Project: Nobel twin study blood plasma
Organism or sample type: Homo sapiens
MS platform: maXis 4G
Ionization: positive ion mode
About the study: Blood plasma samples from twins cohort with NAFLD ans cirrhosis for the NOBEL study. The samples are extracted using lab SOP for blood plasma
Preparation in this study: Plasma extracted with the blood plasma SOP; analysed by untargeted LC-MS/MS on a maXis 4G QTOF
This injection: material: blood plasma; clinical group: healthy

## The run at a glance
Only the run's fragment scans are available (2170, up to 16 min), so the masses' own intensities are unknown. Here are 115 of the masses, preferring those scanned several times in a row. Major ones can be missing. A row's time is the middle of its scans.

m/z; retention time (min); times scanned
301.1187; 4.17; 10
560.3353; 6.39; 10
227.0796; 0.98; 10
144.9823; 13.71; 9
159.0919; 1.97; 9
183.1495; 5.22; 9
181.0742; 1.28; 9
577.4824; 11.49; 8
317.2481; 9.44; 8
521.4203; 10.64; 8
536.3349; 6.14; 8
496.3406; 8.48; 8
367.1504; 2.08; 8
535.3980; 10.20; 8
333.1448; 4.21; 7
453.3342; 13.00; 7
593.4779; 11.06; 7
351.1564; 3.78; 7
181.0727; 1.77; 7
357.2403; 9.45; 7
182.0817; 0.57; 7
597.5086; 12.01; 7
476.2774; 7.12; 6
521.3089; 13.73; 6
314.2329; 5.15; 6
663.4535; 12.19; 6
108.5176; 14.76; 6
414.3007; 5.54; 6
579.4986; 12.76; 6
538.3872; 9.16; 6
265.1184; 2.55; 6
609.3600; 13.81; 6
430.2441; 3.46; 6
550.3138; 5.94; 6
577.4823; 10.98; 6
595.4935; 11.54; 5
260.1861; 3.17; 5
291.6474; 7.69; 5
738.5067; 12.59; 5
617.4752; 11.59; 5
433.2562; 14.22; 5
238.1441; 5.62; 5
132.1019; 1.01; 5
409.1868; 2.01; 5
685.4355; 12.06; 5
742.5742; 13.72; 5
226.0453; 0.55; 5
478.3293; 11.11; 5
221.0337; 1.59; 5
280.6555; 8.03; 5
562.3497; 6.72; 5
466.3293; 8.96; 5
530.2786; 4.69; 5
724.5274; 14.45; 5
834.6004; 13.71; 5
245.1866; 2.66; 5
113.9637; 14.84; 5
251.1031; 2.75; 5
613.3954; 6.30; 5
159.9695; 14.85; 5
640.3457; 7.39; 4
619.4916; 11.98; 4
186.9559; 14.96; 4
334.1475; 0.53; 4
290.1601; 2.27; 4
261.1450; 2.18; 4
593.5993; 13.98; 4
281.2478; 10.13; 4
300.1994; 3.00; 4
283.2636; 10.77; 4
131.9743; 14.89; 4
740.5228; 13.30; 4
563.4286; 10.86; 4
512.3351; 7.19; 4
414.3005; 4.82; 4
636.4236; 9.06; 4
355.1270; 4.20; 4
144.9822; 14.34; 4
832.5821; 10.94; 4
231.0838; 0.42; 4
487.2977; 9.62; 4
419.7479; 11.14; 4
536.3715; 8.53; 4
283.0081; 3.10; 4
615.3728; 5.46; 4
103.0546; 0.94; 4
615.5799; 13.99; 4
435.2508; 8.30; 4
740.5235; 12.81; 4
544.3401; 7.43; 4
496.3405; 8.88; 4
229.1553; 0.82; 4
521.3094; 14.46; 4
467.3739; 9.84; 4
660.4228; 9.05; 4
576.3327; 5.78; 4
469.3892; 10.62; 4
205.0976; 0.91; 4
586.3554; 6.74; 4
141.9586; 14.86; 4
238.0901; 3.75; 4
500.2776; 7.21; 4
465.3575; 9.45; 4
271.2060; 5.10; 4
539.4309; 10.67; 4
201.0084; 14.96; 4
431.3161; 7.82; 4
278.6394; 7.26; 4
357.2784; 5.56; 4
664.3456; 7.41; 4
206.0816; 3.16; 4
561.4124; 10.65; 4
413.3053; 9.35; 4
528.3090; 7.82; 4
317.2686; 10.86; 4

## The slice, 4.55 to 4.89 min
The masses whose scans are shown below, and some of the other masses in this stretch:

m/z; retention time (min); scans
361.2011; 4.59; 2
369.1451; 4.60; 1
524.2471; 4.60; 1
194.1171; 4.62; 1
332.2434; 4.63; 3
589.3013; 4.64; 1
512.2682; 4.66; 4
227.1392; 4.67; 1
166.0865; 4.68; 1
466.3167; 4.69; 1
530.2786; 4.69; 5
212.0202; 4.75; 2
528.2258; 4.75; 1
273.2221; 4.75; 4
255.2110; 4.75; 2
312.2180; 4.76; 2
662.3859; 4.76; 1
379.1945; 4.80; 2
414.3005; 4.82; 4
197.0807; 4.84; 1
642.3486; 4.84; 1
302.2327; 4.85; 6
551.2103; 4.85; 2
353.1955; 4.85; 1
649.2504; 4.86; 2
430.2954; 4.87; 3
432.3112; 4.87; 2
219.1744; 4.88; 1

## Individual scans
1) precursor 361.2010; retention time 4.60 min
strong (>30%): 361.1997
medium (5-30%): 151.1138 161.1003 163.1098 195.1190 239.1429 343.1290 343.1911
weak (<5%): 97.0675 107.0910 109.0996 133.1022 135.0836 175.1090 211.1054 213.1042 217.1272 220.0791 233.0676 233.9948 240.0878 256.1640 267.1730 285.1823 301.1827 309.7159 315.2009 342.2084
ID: The ion is C21H29O5+.

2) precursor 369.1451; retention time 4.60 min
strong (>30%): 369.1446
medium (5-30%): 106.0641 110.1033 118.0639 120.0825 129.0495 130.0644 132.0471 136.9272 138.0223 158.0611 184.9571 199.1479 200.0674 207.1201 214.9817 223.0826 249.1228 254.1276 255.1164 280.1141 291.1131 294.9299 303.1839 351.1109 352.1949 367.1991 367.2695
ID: The ion is C20H21N2O5+. A better scan would help confirm this.

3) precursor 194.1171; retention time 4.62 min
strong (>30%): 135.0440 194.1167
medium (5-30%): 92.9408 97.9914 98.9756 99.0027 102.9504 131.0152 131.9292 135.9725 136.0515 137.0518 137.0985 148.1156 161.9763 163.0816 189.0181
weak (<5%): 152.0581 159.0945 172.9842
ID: Tentative composition C11H16NO2+. A better scan would help confirm this.

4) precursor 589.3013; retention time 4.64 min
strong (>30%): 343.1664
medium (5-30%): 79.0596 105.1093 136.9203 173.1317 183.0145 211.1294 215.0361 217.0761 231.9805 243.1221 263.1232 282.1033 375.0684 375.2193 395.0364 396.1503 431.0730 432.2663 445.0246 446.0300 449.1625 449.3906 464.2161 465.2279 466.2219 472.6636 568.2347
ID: Ion C33H41N4O6+, likely [M+H]+ of C33H40N4O6; structure open. A better scan would help confirm this.
Ranked candidates for C33H40N4O6 [M+H]+: C=CC1=C(C)C(CC2=NC(=Cc3[nH]c(CC4NC(=O)C(C)=C4CC)c(C)c3CCC(=O)O)C(CCC(=O)O)=C2C)NC1=O, p=0.42; none of these, p=0.58
Peaks: 466.2219 = C27H32NO6+; 465.2279 = C28H33O6+; 464.2161 = C26H30N3O5+; 396.1503 = C30H20O+•; 343.1664 = C19H23N2O4+; 282.1033 = C19H12N3+; 263.1232 = C10H19N2O6+; 243.1221 = C12H19O5+; 217.0761 = C15H9N2+; 211.1294 = C7H19N2O5+; 183.0145 = C5H3N4O4+; 173.1317 = C13H17+

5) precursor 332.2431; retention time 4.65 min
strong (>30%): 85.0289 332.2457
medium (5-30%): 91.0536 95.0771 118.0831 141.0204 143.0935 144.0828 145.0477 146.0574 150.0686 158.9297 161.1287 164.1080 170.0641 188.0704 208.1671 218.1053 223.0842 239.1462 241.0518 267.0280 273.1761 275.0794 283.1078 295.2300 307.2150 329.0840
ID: Small ions: 91.0536 C7H7+, 85.0289 C4H5O2+.

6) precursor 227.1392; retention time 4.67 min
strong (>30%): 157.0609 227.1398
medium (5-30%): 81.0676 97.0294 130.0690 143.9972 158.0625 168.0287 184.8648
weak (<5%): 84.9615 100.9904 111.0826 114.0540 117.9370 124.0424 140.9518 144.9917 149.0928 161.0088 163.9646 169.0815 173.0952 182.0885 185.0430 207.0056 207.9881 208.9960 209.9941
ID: The ion is C11H19N2O3+. A better scan would help confirm this.
Ranked candidates for C11H18N2O3 [M+H]+: pentobarbital, CCCC(C)C1(CC)C(=O)NC(=O)NC1=O, p=0.21; Amobarbital, CCC1(CCC(C)C)C(=O)N=C(O)NC1=O, p=0.10; none of these, p=0.69
Peaks: 227.1398 = C11H19N2O3+ precursor; 157.0609 = C6H9N2O3+

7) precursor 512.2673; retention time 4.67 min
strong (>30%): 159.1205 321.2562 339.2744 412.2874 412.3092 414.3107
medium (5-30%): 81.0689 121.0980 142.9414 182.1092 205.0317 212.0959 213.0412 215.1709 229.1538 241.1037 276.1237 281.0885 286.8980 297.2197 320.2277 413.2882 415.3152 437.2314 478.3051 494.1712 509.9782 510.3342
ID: Tentative composition C26H42NO7S+. A better scan would help confirm this.

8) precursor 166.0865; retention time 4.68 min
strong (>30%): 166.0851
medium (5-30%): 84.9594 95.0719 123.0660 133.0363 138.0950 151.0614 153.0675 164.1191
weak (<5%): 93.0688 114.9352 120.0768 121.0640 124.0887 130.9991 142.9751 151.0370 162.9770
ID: Ion C9H12NO2+, likely [M+H]+ of C9H11NO2; structure open.

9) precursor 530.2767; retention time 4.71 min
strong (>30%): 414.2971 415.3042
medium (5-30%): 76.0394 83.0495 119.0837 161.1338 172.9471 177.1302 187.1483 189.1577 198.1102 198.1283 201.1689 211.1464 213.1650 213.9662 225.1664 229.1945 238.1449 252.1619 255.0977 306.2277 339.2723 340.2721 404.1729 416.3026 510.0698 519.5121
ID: Ion C26H44NO8S+, likely [M+H]+ of C26H43NO8S; structure open. A better scan would help confirm this.
Ranked candidates for C26H43NO8S [M+H]+: CC(CCC(=O)NCC(=O)O)C1CCC2C3C(O)CC4CC(OS(=O)(=O)O)CCC4(C)C3CCC12C, p=0.28; glycodeoxycholic acid 3-sulfate, CC(CCC(=O)NCC(=O)O)C1CCC2C3CCC4CC(OS(=O)(=O)O)CCC4(C)C3CC(O)C12C, p=0.06; glycochenodeoxycholic acid 7-sulfate, CC(CCC(=O)NCC(=O)O)C1CCC2C3C(OS(=O)(=O)O)CC4CC(O)CCC4(C)C3CCC12C, p=0.05; none of these, p=0.61
Peaks: 415.3042 = C23H43O6+; 404.1729 = C18H30NO7S+; 339.2723 = C21H39OS+; 306.2277 = C15H32NO5+; 252.1619 = C11H26NO3S+; 229.1945 = C17H25+; 225.1664 = C14H25S+; 198.1283 = C14H16N+; 187.1483 = C14H19+; 177.1302 = C9H21OS+; 83.0495 = C5H7O+; 76.0394 = C2H6NO2+

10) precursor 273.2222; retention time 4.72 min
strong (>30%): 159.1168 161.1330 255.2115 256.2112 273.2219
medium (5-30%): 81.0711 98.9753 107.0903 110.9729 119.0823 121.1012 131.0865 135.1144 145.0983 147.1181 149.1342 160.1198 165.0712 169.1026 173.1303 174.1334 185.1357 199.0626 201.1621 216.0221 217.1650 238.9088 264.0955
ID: The ion is C19H29O+.
Peaks: 273.2219 = C19H29O+ precursor; 255.2115 = C19H27+; 161.1330 = C12H17+; 159.1168 = C12H15+; 121.1012 = C9H13+

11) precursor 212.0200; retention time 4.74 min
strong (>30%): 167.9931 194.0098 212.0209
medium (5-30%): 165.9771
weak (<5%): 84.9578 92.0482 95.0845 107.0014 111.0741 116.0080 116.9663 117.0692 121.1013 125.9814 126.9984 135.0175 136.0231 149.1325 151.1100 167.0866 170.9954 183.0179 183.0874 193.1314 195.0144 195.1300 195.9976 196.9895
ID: [M+H]+ of C9H9NOS2; best candidate, uncertain: 2-(1,3-benzothiazol-2-ylsulfanyl)ethanol, OCCSc1nc2ccccc2s1. Likely class: Benzothiazoles. A better scan would help confirm this.
Ranked candidates for C9H9NOS2 [M+H]+: 2-(1,3-benzothiazol-2-ylsulfanyl)ethanol, OCCSc1nc2ccccc2s1, p=0.56; none of these, p=0.44
Peaks: 212.0209 = C9H10NOS2+ precursor; 194.0098 = C9H8NS2+; 167.9931 = C7H6NS2+; 165.9771 = C7H4NS2+

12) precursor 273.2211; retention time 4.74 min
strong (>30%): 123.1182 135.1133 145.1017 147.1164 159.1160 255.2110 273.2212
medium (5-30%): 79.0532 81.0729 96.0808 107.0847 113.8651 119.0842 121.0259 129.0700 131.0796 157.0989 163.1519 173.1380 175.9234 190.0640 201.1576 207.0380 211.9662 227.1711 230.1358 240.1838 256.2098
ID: The ion is C19H29O+.

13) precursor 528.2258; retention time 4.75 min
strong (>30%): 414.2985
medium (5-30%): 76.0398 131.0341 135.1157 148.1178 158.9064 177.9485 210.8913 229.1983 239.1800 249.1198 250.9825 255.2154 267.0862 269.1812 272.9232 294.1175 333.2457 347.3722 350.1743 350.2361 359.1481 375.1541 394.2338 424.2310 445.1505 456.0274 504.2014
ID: Small ions: 131.0341 C5H7O4+, 76.0398 C2H6NO2+.

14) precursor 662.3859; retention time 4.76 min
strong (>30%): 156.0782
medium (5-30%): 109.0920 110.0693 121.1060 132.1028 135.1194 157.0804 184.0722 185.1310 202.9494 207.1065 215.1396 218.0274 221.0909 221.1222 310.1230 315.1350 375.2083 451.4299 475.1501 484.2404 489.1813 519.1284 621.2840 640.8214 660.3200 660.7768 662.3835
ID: No annotation.

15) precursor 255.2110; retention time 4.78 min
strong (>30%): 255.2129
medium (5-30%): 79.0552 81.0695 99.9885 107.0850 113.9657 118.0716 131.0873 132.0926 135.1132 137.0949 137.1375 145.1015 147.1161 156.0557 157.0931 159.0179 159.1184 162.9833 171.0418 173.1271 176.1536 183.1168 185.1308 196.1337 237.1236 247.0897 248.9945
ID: Small ions: 147.1161 C11H15+, 145.1015 C11H13+, 107.0850 C8H11+, 81.0695 C6H9+.

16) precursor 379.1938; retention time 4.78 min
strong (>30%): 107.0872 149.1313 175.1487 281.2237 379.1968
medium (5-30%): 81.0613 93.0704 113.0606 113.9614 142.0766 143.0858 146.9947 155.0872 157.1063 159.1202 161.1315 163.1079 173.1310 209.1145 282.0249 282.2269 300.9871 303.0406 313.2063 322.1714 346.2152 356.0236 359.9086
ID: Small ions: 163.1079 C6H15N2O3+, 143.0858 C11H11+, 93.0704 C7H9+.

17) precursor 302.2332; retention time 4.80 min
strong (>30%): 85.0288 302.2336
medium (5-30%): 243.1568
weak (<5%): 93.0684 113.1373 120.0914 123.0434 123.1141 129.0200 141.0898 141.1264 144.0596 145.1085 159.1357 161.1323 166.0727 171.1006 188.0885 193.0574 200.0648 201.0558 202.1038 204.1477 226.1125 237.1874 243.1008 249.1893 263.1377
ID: The ion is C16H32NO4+. Likely class: Fatty Acyls.
Peaks: 302.2336 = C16H32NO4+ precursor; 171.1006 = C9H15O3+; 161.1323 = C12H17+; 141.1264 = C9H17O+; 123.0434 = C7H7O2+; 85.0288 = C4H5O2+

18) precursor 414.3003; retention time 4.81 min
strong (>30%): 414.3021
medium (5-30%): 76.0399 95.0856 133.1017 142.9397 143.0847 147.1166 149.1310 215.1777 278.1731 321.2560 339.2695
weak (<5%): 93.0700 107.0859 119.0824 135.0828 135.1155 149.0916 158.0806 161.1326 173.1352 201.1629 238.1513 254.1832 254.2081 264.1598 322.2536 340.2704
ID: The ion is C26H40NO3+.

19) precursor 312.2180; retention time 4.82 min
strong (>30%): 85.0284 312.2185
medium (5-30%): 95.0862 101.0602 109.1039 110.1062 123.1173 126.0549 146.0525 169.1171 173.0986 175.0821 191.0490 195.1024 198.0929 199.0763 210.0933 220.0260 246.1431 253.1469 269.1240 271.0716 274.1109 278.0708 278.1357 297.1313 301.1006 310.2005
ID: The ion is C17H30NO4+. A better scan would help confirm this.
Peaks: 312.2185 = C17H30NO4+ precursor; 195.1024 = C11H15O3+; 126.0549 = C6H8NO2+; 123.1173 = C9H15+; 101.0602 = C5H9O2+; 95.0862 = C7H11+; 85.0284 = C4H5O2+

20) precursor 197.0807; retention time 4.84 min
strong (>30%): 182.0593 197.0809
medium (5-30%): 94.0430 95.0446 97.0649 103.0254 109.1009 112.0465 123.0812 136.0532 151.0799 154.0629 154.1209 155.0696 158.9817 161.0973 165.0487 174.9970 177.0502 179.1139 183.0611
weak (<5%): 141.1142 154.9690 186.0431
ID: Tentative composition C10H13O4+.

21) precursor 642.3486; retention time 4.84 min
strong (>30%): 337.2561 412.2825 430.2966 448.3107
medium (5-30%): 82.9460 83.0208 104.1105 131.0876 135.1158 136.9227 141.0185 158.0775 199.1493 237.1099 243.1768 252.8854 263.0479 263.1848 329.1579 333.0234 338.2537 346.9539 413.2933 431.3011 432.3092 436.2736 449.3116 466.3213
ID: Ion C32H52NO12+, likely [M+H]+ of C32H51NO12; structure open. Likely class: Steroids and steroid derivatives.
Ranked candidates for C32H51NO12 [M+H]+: CC(CCC(=O)NCC(=O)O)C1CCC2C3C(O)CC4CC(OC5OC(C(=O)O)C(O)C(O)C5O)CCC4(C)C3CC(O)C12C, p=0.39; CC(CCC(=O)NCC(=O)O)C1CCC2C3CCC4CC(OC5OC(C(=O)O)C(O)C(O)C5O)CC(O)C4(C)C3CC(O)C12C, p=0.10; none of these, p=0.51
Peaks: 432.3092 = C26H42NO4+; 430.2966 = C26H40NO4+; 413.2933 = C26H39NO3+•; 412.2825 = C23H40O6+•; 338.2537 = C16H36NO6+; 333.0234 = C15H9O9+; 263.1848 = C13H27O5+; 141.0185 = C6H5O4+; 135.1158 = C10H15+

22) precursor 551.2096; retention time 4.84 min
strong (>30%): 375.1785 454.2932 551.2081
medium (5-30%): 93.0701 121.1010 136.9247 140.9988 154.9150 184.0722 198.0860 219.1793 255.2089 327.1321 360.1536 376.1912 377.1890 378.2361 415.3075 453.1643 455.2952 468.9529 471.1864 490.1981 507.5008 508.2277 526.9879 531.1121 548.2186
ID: Tentative composition C25H36NaO12+. A better scan would help confirm this.
Peaks: 551.2081 = C25H36NaO12+ precursor; 471.1864 = C22H31O11+; 375.1785 = C19H28NaO6+; 360.1536 = C18H25NaO6+•; 121.1010 = C9H13+; 93.0701 = C7H9+

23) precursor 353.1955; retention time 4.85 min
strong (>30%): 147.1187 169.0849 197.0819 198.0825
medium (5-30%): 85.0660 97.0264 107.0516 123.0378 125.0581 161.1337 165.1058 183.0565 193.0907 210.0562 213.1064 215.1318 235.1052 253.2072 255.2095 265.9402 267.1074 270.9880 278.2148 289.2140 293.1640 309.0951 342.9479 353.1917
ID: Tentative composition C19H29O6+. A better scan would help confirm this. Some main peaks are unassigned, so the spectrum may be mixed.

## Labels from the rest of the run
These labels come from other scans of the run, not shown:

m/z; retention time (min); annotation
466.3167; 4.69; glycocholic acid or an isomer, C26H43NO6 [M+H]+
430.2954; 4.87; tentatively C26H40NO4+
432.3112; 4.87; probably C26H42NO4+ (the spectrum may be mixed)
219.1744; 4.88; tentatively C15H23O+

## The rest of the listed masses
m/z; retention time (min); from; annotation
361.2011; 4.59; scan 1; probably C21H29O5+
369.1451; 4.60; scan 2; probably C20H21N2O5+
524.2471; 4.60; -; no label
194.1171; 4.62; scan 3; tentatively C11H16NO2+
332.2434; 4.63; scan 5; no label
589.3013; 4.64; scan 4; probably C33H40N4O6 [M+H]+
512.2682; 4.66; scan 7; tentatively C26H42NO7S+
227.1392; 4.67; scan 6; probably C11H19N2O3+
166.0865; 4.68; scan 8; probably C9H11NO2 [M+H]+
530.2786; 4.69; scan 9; probably C26H43NO8S [M+H]+
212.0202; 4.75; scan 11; tentatively 2-(1,3-benzothiazol-2-ylsulfanyl)ethanol, C9H9NOS2 [M+H]+, usually a lab contaminant
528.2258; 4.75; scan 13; no label
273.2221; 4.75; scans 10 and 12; C19H29O+
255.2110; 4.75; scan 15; no label
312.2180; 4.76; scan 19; probably C17H30NO4+
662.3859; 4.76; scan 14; no label
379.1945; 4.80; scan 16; no label
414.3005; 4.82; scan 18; probably C26H40NO3+
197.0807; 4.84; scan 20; tentatively C10H13O4+
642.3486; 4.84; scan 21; probably C32H51NO12 [M+H]+
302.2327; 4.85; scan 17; C16H32NO4+
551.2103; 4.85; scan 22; tentatively C25H36NaO12+
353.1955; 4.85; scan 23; tentatively C19H29O6+ (the spectrum may be mixed)
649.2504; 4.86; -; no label